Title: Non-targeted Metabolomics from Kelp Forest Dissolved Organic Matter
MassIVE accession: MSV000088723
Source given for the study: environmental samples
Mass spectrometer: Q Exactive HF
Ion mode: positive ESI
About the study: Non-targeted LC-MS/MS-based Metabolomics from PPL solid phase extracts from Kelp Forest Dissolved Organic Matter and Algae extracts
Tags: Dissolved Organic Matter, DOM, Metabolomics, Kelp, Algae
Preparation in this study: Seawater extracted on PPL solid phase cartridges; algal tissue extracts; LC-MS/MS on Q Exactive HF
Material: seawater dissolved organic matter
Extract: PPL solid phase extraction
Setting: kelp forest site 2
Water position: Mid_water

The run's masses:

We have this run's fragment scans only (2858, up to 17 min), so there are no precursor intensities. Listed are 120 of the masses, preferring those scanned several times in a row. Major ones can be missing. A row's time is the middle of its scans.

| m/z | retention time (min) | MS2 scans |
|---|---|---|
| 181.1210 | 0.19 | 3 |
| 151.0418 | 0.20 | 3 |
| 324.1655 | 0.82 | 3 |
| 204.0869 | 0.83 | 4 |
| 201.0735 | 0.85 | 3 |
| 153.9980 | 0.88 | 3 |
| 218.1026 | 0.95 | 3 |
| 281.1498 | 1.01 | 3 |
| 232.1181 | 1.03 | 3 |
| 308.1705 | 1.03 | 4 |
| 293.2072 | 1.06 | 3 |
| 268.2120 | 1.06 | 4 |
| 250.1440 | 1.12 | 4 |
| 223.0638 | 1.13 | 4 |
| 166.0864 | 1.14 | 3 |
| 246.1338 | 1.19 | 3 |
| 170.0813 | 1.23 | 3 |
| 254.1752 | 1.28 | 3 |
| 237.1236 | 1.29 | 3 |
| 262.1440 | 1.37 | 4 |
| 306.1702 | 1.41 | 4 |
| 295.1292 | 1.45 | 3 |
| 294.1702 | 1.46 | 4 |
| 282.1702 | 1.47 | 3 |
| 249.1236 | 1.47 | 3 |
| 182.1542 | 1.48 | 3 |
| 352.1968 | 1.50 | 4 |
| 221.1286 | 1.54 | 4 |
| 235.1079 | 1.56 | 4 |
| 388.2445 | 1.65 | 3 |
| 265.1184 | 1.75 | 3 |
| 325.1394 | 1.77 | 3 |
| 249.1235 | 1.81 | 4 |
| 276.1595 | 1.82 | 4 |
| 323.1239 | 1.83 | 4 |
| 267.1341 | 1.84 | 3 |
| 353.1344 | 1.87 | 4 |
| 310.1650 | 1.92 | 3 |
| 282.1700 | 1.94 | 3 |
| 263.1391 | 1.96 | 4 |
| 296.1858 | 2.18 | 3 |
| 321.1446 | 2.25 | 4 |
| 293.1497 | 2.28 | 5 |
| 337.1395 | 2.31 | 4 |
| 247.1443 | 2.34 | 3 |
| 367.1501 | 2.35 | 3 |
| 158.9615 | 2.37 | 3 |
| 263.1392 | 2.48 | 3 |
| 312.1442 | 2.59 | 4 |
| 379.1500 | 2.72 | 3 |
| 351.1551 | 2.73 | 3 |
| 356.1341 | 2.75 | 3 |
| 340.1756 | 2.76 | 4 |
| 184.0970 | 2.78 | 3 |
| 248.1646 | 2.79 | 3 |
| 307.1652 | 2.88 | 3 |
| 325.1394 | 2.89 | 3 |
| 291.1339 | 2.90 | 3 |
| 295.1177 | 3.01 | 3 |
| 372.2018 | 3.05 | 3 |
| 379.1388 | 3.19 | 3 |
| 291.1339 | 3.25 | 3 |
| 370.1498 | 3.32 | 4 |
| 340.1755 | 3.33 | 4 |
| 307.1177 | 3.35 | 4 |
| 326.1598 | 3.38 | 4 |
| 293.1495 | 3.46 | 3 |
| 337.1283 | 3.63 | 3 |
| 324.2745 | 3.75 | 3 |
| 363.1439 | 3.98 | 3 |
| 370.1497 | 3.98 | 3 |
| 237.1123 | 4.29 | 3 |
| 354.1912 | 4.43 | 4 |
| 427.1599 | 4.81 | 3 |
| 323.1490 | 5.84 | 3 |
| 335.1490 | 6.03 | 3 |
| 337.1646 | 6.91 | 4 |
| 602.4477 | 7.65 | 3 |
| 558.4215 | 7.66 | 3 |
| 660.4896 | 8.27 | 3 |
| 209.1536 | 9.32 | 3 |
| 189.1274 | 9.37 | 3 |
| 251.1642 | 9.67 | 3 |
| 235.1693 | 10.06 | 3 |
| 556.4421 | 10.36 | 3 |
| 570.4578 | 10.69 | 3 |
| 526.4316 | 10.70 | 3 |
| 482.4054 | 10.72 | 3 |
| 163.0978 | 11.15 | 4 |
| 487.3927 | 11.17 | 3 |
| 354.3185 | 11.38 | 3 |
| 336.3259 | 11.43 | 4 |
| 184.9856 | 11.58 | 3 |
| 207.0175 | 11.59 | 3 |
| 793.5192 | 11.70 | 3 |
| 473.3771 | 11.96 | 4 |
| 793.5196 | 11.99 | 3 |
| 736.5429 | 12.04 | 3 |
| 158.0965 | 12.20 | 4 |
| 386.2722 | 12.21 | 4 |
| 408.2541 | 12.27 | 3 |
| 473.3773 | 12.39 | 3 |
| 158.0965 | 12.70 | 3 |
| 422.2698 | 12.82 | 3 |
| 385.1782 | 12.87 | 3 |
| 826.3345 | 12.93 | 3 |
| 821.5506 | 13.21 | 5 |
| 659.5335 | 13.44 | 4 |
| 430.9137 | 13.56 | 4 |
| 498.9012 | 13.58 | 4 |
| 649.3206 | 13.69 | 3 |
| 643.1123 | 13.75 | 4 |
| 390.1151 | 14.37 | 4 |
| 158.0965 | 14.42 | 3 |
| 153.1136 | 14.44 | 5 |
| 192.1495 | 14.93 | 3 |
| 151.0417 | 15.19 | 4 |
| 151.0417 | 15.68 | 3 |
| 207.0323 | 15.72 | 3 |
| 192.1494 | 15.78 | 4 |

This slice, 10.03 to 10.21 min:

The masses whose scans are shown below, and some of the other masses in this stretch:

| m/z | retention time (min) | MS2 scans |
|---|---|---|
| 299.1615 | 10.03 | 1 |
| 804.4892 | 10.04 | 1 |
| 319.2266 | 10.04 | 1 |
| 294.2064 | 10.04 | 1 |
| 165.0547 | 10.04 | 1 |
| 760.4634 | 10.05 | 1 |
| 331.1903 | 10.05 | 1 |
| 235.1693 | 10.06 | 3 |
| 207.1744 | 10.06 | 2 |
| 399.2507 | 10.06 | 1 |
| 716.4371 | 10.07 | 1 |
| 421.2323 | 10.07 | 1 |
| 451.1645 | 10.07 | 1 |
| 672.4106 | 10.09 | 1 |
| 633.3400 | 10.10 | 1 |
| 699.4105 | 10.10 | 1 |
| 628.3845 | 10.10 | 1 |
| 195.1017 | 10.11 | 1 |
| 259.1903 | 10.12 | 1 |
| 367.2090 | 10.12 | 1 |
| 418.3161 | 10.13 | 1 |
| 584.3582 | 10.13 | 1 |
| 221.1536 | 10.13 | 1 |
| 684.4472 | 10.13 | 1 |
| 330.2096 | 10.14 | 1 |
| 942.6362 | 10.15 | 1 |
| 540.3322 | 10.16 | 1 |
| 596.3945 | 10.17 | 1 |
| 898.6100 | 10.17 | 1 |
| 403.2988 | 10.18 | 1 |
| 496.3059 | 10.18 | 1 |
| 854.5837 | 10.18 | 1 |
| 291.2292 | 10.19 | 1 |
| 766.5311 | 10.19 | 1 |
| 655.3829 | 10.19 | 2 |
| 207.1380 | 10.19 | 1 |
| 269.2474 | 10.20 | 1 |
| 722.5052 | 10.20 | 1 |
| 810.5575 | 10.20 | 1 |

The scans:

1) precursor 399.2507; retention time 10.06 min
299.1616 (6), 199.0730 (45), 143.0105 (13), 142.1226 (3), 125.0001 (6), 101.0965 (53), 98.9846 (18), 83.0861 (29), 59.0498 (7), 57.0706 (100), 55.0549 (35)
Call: C18H39O7P, seen as [M+H]+. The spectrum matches Tri(butoxyethyl)phosphate, CCCCOCCOP(=O)(OCCOCCCC)OCCOCCCC (MSI level 2).
Peak assignments: 55.0549: C4H7+; 57.0706: C4H9+; 59.0498: C3H7O+; 83.0861: C6H11+; 98.9846: H4O4P+; 101.0965: C6H13O+; 125.0001: C2H6O4P+; 143.0105: C2H8O5P+; 199.0730: C6H16O5P+

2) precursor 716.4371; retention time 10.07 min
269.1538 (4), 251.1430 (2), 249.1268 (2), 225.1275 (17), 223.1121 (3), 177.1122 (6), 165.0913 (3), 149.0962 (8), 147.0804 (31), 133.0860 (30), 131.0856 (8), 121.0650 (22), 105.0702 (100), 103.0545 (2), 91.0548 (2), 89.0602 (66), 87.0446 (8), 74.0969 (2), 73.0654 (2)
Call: Tentative composition C40H62NO10+. Confidence 0.57.
Peak assignments: 87.0446: C4H7O2+; 105.0702: C8H9+; 121.0650: C8H9O+; 131.0856: C10H11+; 147.0804: C10H11O+; 149.0962: C10H13O+; 225.1275: C16H17O+; 269.1538: C18H21O2+

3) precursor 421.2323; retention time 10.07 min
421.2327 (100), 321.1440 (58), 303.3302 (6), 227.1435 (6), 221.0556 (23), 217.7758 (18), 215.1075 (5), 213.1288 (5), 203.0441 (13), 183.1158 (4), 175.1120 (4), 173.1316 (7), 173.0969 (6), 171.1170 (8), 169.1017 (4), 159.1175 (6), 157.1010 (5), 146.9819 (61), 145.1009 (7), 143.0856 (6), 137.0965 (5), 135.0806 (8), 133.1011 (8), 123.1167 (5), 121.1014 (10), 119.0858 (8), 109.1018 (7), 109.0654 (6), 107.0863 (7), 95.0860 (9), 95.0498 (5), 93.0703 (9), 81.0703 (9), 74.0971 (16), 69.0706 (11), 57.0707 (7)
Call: Comes out with scan 1, and together they fit one molecule, C18H39O7P, as [M+H]+ there and [M+Na]+ here. [M+Na]+ of C18H39O7P, probably Tri(butoxyethyl)phosphate, CCCCOCCOP(=O)(OCCOCCCC)OCCOCCCC. Confidence 0.78.
Structure candidates for C18H39O7P [M+Na]+, most likely first: 82% Tri(butoxyethyl)phosphate, CCCCOCCOP(=O)(OCCOCCCC)OCCOCCCC; 5% tris[2-(2-methylpropoxy)ethyl] phosphate, CC(C)COCCOP(=O)(OCCOCC(C)C)OCCOCC(C)C; 13% other
Peak assignments: 57.0707: C4H9+; 69.0706: C5H9+; 81.0703: C6H9+; 93.0703: C7H9+; 95.0498: C6H7O+; 95.0860: C7H11+; 107.0863: C8H11+; 109.0654: C7H9O+; 109.1018: C8H13+; 119.0858: C9H11+; 121.1014: C9H13+; 123.1167: C9H15+; 133.1011: C10H13+; 135.0806: C9H11O+; 137.0965: C9H13O+; 143.0856: C11H11+; 145.1009: C11H13+; 146.9819: C2H5NaO4P+; 157.1010: C12H13+; 159.1175: C12H15+; 169.1017: C13H13+; 171.1170: C13H15+; 173.0969: C12H13O+; 175.1120: C12H15O+; 203.0441: C6H13NaO4P+; 213.1288: C15H17O+; 221.0556: C6H15NaO5P+; 227.1435: C16H19O+; 321.1440: C12H27NaO6P+ loss of C6H12O; 421.2327: precursor

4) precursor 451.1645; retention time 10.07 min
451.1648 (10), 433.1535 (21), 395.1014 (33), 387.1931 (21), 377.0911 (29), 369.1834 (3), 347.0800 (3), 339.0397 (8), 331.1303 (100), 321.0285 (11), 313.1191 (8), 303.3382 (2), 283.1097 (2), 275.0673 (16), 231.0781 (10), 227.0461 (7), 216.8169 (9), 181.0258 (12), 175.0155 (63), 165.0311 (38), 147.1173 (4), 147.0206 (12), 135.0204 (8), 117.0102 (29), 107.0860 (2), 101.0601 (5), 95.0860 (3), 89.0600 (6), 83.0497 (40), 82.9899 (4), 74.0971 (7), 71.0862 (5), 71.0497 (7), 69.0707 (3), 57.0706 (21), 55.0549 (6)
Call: Tentative composition C19H33O8P2+.

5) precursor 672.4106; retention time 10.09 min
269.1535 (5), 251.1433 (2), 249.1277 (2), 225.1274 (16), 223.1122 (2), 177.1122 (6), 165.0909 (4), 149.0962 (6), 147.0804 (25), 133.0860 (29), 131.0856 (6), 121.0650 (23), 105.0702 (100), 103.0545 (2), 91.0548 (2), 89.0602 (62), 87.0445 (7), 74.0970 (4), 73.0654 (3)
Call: Formula candidates: C38H58NO9+ 0.77. The first would be C38H57NO9 as [M+H]+. If C38H58NO9+: fragments: 269.1535 C18H21O2+, 225.1274 C16H17O+, 165.0909 C10H13O2+, 149.0962 C10H13O+, 147.0804 C10H11O+, 131.0856 C10H11+, 121.0650 C8H9O+, 105.0702 C8H9+, 87.0445 C4H7O2+. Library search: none.

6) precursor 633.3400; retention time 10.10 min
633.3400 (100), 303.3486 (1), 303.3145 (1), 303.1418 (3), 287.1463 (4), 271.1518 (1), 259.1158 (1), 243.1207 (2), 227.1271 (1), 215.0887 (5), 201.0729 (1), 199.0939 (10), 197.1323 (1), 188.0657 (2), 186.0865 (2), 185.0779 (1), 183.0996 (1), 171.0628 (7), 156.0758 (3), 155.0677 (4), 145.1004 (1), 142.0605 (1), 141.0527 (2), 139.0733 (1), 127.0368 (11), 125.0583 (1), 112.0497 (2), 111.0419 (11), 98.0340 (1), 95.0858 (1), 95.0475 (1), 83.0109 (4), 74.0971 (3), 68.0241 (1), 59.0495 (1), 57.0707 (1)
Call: Tentative composition C36H50NaO8+. Another ion of the same compound would help confirm this. Confidence 0.74.
Peak assignments: 57.0707: C4H9+; 59.0495: C3H7O+; 83.0109: C2H4NaO2+; 95.0475: C4H8NaO+; 95.0858: C7H11+; 111.0419: C4H8NaO2+; 125.0583: C5H10NaO2+; 127.0368: C4H8NaO3+; 139.0733: C6H12NaO2+; 141.0527: C5H10NaO3+; 155.0677: C6H12NaO3+; 171.0628: C6H12NaO4+; 183.0996: C8H16NaO3+; 197.1323: C15H17+; 199.0939: C8H16NaO4+; 215.0887: C8H16NaO5+; 243.1207: C10H20NaO5+; 259.1158: C10H20NaO6+; 271.1518: C12H24NaO5+; 303.1418: C12H24NaO7+; 633.3400: precursor

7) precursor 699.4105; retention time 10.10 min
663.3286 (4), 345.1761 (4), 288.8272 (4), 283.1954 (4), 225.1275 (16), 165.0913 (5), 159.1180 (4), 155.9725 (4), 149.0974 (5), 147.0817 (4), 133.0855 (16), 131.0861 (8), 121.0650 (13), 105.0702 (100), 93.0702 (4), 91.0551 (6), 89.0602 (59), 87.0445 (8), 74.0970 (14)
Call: Tentative composition C40H59O10+. This spectrum alone may not be enough to confirm it. Confidence 0.63.
Peak assignments: 87.0445: C4H7O2+; 91.0551: C7H7+; 93.0702: C7H9+; 105.0702: C8H9+; 121.0650: C8H9O+; 131.0861: C10H11+; 147.0817: C10H11O+; 149.0974: C10H13O+; 165.0913: C10H13O2+; 225.1275: C16H17O+

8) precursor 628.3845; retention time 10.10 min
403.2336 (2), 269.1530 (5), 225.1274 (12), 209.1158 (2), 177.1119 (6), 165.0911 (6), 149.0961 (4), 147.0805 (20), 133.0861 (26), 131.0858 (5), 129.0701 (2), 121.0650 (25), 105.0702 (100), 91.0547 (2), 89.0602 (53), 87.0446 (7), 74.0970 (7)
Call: Tentative composition C36H54NO8+. A better scan would help confirm this. Confidence 0.76.
Peak assignments: 87.0446: C4H7O2+; 105.0702: C8H9+; 121.0650: C8H9O+; 131.0858: C10H11+; 147.0805: C10H11O+; 149.0961: C10H13O+; 165.0911: C10H13O2+; 225.1274: C16H17O+

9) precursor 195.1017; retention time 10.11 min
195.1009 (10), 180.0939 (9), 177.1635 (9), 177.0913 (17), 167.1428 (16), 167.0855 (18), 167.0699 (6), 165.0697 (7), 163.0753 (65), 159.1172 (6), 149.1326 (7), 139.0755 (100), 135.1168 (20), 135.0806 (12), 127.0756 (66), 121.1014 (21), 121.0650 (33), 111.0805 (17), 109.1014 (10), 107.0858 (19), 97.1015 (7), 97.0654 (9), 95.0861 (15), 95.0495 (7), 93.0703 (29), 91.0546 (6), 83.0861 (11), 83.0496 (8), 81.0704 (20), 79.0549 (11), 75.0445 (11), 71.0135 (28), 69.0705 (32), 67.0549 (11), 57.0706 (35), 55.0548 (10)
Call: C11H15O3+; most likely C11H14O3 as [M+H]+. No structure assigned. Confidence 0.86.
Peak assignments: 55.0548: C4H7+ loss of C7H8O3; 57.0706: C4H9+ loss of C7H6O3; 67.0549: C5H7+ loss of C6H8O3; 69.0705: C5H9+ loss of C6H6O3; 71.0135: C3H3O2+ loss of C8H12O; 75.0445: C3H7O2+ loss of C8H8O; 79.0549: C6H7+ loss of C5H8O3; 81.0704: C6H9+ loss of C5H6O3; 83.0496: C5H7O+ loss of C6H8O2; 83.0861: C6H11+ loss of C5H4O3; 91.0546: C7H7+ loss of C4H8O3; 93.0703: C7H9+ loss of C4H6O3; 95.0495: C6H7O+ loss of C5H8O2; 95.0861: C7H11+ loss of C4H4O3; 97.0654: C6H9O+ loss of C5H6O2; 97.1015: C7H13+ loss of C4H2O3; 107.0858: C8H11+ loss of C3H4O3; 109.1014: C8H13+ loss of C3H2O3; 111.0805: C7H11O+ loss of C4H4O2; 121.0650: C8H9O+ loss of C3H6O2; 121.1014: C9H13+ loss of C2H2O3; 127.0756: C7H11O2+ loss of C4H4O; 135.0806: C9H11O+ loss of C2H4O2; 139.0755: C8H11O2+ loss of C3H4O; 163.0753: C10H11O2+ loss of CH4O; 167.0699: C9H11O3+ loss of C2H4; 177.0913: C11H13O2+ loss of H2O; 195.1009: precursor

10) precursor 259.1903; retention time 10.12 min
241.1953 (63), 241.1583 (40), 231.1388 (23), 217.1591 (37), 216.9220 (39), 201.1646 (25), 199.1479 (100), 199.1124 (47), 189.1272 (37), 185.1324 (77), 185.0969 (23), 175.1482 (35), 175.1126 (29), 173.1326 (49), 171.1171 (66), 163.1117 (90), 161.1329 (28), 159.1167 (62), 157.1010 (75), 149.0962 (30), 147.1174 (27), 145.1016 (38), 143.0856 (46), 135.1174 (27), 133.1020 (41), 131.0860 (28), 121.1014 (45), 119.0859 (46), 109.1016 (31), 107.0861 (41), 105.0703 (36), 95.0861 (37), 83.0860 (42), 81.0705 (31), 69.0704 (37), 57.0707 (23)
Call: C14H27O4+; most likely C14H26O4 as [M+H]+. No structure assigned. Confidence 0.87.
Structure candidates for C14H26O4 [M+H]+, most likely first: 19% 12-acetyloxydodecanoic acid, CC(=O)OCCCCCCCCCCCC(=O)O; 81% other
Peak assignments: 57.0707: C4H9+; 69.0704: C5H9+ loss of C9H18O4; 81.0705: C6H9+ loss of C8H18O4; 83.0860: C6H11+ loss of C8H16O4; 95.0861: C7H11+ loss of C7H16O4; 105.0703: C8H9+; 107.0861: C8H11+; 109.1016: C8H13+ loss of C6H14O4; 119.0859: C9H11+; 121.1014: C9H13+; 131.0860: C10H11+; 133.1020: C10H13+; 135.1174: C10H15+; 143.0856: C11H11+; 145.1016: C11H13+; 147.1174: C11H15+; 157.1010: C12H13+; 159.1167: C12H15+; 161.1329: C12H17+; 163.1117: C11H15O+; 171.1171: C13H15+; 173.1326: C13H17+; 175.1126: C12H15O+; 175.1482: C13H19+; 189.1272: C13H17O+

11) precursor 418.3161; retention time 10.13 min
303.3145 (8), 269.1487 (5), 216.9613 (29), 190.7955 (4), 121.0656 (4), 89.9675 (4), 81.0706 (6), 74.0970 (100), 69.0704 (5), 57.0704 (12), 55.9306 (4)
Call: Tentative composition C22H44NO6+. Confidence 0.71.
Peak assignments: 57.0704: C4H9+; 69.0704: C5H9+; 74.0970: C4H12N+; 81.0706: C6H9+; 121.0656: C8H9O+

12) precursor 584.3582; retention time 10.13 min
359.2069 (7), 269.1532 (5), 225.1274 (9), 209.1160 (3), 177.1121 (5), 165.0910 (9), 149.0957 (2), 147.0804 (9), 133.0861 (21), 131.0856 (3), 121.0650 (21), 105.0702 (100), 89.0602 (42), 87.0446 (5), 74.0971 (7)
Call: Fragments with one fitting formula: 147.0804 C10H11O+, 133.0861 C6H13O3+, 121.0650 C8H9O+, 105.0702 C8H9+, 89.0602 C4H9O2+, 74.0971 C4H12N+. No formula scored well. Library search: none.

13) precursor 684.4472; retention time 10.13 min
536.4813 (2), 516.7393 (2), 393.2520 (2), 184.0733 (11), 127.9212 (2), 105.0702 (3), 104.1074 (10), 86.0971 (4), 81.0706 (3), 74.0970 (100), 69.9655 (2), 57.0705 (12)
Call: Formula candidates: C40H62NO8+ 0.81. The first would be C40H61NO8 as [M+H]+. If C40H62NO8+: fragments: 104.1074 C5H14NO+, 74.0970 C4H12N+, 57.0705 C4H9+. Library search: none.

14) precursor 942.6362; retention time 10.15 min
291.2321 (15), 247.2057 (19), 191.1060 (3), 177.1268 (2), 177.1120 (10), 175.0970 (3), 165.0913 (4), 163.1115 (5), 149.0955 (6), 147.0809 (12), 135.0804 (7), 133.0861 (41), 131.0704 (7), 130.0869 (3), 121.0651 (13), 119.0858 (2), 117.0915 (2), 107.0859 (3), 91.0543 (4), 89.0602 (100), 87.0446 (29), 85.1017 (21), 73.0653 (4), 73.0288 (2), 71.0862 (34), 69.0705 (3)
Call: [M+NH4]+ of C47H88O17; a weak lead is CCCCCCCCCc1ccc(OCCOCCOCCOCCOCCOCCOCCOCCOCCOCCOCCOCCOCCOCCOCCOCCO)cc1 or something close to it. Confidence 0.52.
Structure candidates for C47H88O17 [M+NH4]+, most likely first: 37% CCCCCCCCCc1ccc(OCCOCCOCCOCCOCCOCCOCCOCCOCCOCCOCCOCCOCCOCCOCCOCCO)cc1; 7% CCCCCCC(C)(C)c1ccc(OCCOCCOCCOCCOCCOCCOCCOCCOCCOCCOCCOCCOCCOCCOCCOCCO)cc1; 6% CCCCCC(C)(CC)c1ccc(OCCOCCOCCOCCOCCOCCOCCOCCOCCOCCOCCOCCOCCOCCOCCOCCO)cc1; 6% CCCC(C)(CC(C)C)c1ccc(OCCOCCOCCOCCOCCOCCOCCOCCOCCOCCOCCOCCOCCOCCOCCOCCO)cc1; 44% other
Peak assignments: 71.0862: C5H11+; 73.0653: C4H9O+; 85.1017: C6H13+; 87.0446: C4H7O2+; 89.0602: C4H9O2+; 121.0651: C8H9O+; 131.0704: C6H11O3+; 133.0861: C6H13O3+; 135.0804: C9H11O+; 147.0809: C10H11O+; 163.1115: C11H15O+; 177.1120: C8H17O4+; 247.2057: C17H27O+; 291.2321: C19H31O2+

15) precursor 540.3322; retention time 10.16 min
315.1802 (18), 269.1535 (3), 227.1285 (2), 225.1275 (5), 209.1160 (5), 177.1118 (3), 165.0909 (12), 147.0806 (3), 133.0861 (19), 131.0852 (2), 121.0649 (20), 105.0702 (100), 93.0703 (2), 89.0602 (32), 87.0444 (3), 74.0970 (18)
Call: Fragments with one fitting formula: 133.0861 C6H13O3+, 121.0649 C8H9O+, 105.0702 C8H9+, 89.0602 C4H9O2+, 74.0970 C4H12N+. No formula scored well. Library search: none.

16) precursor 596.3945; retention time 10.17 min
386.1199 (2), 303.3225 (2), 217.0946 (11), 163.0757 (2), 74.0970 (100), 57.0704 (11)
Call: Formula candidates: C36H54NO6+ 0.78. If C36H54NO6+: assigned product ions: 74.0970 C4H12N+, 57.0704 C4H9+. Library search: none.

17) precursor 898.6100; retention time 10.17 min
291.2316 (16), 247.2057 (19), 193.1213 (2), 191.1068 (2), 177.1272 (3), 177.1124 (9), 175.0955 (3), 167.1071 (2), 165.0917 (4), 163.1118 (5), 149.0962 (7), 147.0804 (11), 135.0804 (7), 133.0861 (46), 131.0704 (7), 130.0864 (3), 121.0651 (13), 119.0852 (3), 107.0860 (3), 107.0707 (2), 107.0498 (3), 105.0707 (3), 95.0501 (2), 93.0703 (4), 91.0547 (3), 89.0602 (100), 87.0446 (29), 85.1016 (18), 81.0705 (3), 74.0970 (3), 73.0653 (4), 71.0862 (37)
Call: [M+NH4]+ of C45H84O16; a weak lead is CCCCCCCCCc1ccc(OCCOCCOCCOCCOCCOCCOCCOCCOCCOCCOCCOCCOCCOCCOCCO)cc1 or something close to it. Confidence 0.52.
Structure candidates for C45H84O16 [M+NH4]+, most likely first: 39% CCCCCCCCCc1ccc(OCCOCCOCCOCCOCCOCCOCCOCCOCCOCCOCCOCCOCCOCCOCCO)cc1; 4% CCC(C)CCC(CC)c1ccc(OCCOCCOCCOCCOCCOCCOCCOCCOCCOCCOCCOCCOCCOCCOCCO)cc1; 57% other
Peak assignments: 71.0862: C5H11+; 73.0653: C4H9O+; 85.1016: C6H13+; 87.0446: C4H7O2+; 89.0602: C4H9O2+; 121.0651: C8H9O+; 131.0704: C6H11O3+; 133.0861: C6H13O3+; 135.0804: C9H11O+; 147.0804: C10H11O+; 149.0962: C10H13O+; 163.1118: C11H15O+; 165.0917: C10H13O2+; 177.1124: C8H17O4+; 247.2057: C17H27O+

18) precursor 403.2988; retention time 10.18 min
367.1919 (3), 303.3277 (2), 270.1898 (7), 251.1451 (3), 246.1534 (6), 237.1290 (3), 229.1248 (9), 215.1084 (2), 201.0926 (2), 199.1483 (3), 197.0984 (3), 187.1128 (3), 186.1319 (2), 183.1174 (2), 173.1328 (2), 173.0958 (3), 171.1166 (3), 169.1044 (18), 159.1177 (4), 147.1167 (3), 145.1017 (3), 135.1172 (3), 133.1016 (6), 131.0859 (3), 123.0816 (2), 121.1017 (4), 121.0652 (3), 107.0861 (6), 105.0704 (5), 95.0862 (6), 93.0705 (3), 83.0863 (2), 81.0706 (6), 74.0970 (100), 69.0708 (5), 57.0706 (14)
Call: Fragments with one fitting formula: 133.1016 C10H13+, 107.0861 C8H11+, 95.0862 C7H11+, 81.0706 C6H9+, 74.0970 C4H12N+. Formula candidates: C21H43N2O3S+ 0.13. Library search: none.

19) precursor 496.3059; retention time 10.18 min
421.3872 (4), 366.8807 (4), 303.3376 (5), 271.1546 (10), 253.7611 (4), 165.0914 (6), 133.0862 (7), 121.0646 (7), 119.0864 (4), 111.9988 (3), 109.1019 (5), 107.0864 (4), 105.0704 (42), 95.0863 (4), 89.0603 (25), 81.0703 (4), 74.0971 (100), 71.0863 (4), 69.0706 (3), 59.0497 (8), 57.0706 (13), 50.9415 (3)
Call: Formula candidates: C30H42NO5+ 0.75. If C30H42NO5+: assigned ions: 271.1546 C14H23O5+, 165.0914 C10H13O2+, 121.0646 C8H9O+, 109.1019 C8H13+, 105.0704 C8H9+, 74.0971 C4H12N+, 71.0863 C5H11+, 59.0497 C3H7O+, 57.0706 C4H9+. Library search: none.

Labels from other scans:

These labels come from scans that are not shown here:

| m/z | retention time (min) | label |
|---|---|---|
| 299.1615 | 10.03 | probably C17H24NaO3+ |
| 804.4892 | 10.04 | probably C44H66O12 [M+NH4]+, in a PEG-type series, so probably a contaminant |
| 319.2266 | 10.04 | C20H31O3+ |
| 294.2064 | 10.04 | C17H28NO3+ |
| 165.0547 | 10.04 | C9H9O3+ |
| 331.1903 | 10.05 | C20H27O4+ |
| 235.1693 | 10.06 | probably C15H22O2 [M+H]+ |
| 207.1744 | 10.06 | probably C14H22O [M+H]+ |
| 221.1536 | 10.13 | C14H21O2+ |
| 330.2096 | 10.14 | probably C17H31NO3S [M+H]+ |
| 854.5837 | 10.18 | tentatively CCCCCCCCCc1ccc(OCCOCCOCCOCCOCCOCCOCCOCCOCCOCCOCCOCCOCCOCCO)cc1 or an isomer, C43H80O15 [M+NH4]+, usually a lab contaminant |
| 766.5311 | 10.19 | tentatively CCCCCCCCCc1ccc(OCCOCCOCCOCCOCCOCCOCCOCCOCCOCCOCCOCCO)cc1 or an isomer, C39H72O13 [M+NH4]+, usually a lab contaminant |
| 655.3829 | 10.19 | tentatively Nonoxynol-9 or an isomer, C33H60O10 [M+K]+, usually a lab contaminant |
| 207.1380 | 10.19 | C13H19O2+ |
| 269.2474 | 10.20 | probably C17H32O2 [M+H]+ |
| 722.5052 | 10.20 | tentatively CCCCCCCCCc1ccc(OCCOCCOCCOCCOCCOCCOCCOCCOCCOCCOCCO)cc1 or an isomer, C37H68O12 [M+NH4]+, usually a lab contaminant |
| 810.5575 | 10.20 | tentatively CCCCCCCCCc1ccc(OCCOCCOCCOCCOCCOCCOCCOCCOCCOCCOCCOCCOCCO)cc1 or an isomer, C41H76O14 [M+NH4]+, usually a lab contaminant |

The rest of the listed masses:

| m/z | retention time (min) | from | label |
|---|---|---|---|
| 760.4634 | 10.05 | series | probably an ethoxylated polymer, in a series with steps of C2H4O |
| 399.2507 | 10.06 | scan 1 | putatively Tri(butoxyethyl)phosphate, C18H39O7P [M+H]+, usually a lab contaminant |
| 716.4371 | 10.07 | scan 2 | tentatively C40H62NO10+, in a PEG-type series, so probably a contaminant |
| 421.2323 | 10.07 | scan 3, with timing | probably [M+Na]+ of the molecule that gives 399.2507 (putatively Tri(butoxyethyl)phosphate), usually a lab contaminant |
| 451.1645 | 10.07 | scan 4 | tentatively C19H33O8P2+ |
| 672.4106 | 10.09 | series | probably an ethoxylated polymer, in a series with steps of C2H4O |
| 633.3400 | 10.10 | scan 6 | tentatively C36H50NaO8+ |
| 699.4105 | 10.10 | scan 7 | tentatively C40H59O10+ |
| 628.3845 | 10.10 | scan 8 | tentatively C36H54NO8+, in a PEG-type series, so probably a contaminant |
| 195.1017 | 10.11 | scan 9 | probably C11H14O3 [M+H]+ |
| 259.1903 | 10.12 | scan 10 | probably C14H26O4 [M+H]+ |
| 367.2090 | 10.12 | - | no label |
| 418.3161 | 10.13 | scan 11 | tentatively C22H44NO6+ |
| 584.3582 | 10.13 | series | probably an ethoxylated polymer, in a series with steps of C2H4O |
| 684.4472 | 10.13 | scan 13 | no label |
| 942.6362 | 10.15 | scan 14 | tentatively CCCCCCCCCc1ccc(OCCOCCOCCOCCOCCOCCOCCOCCOCCOCCOCCOCCOCCOCCOCCOCCO)cc1 or an isomer, C47H88O17 [M+NH4]+, usually a lab contaminant |
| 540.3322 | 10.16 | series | probably an ethoxylated polymer, in a series with steps of C2H4O |
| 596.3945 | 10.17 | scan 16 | no label |
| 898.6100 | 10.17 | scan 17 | tentatively CCCCCCCCCc1ccc(OCCOCCOCCOCCOCCOCCOCCOCCOCCOCCOCCOCCOCCOCCOCCO)cc1 or an isomer, C45H84O16 [M+NH4]+, usually a lab contaminant |
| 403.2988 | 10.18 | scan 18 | no label |
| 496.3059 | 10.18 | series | probably an ethoxylated polymer, in a series with steps of C2H4O |
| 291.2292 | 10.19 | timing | probably [M+Na]+ of the molecule that gives 269.2474 (C17H32O2) |

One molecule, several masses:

- At 10.06 min, 2 masses probably come from one molecule, putatively Tri(butoxyethyl)phosphate (C18H39O7P), usually a lab contaminant: 399.2507 [M+H]+ and 421.2323 [M+Na]+.
- At 10.20 min, 2 masses probably come from one molecule, C17H32O2: 269.2474 [M+H]+ and 291.2292 [M+Na]+.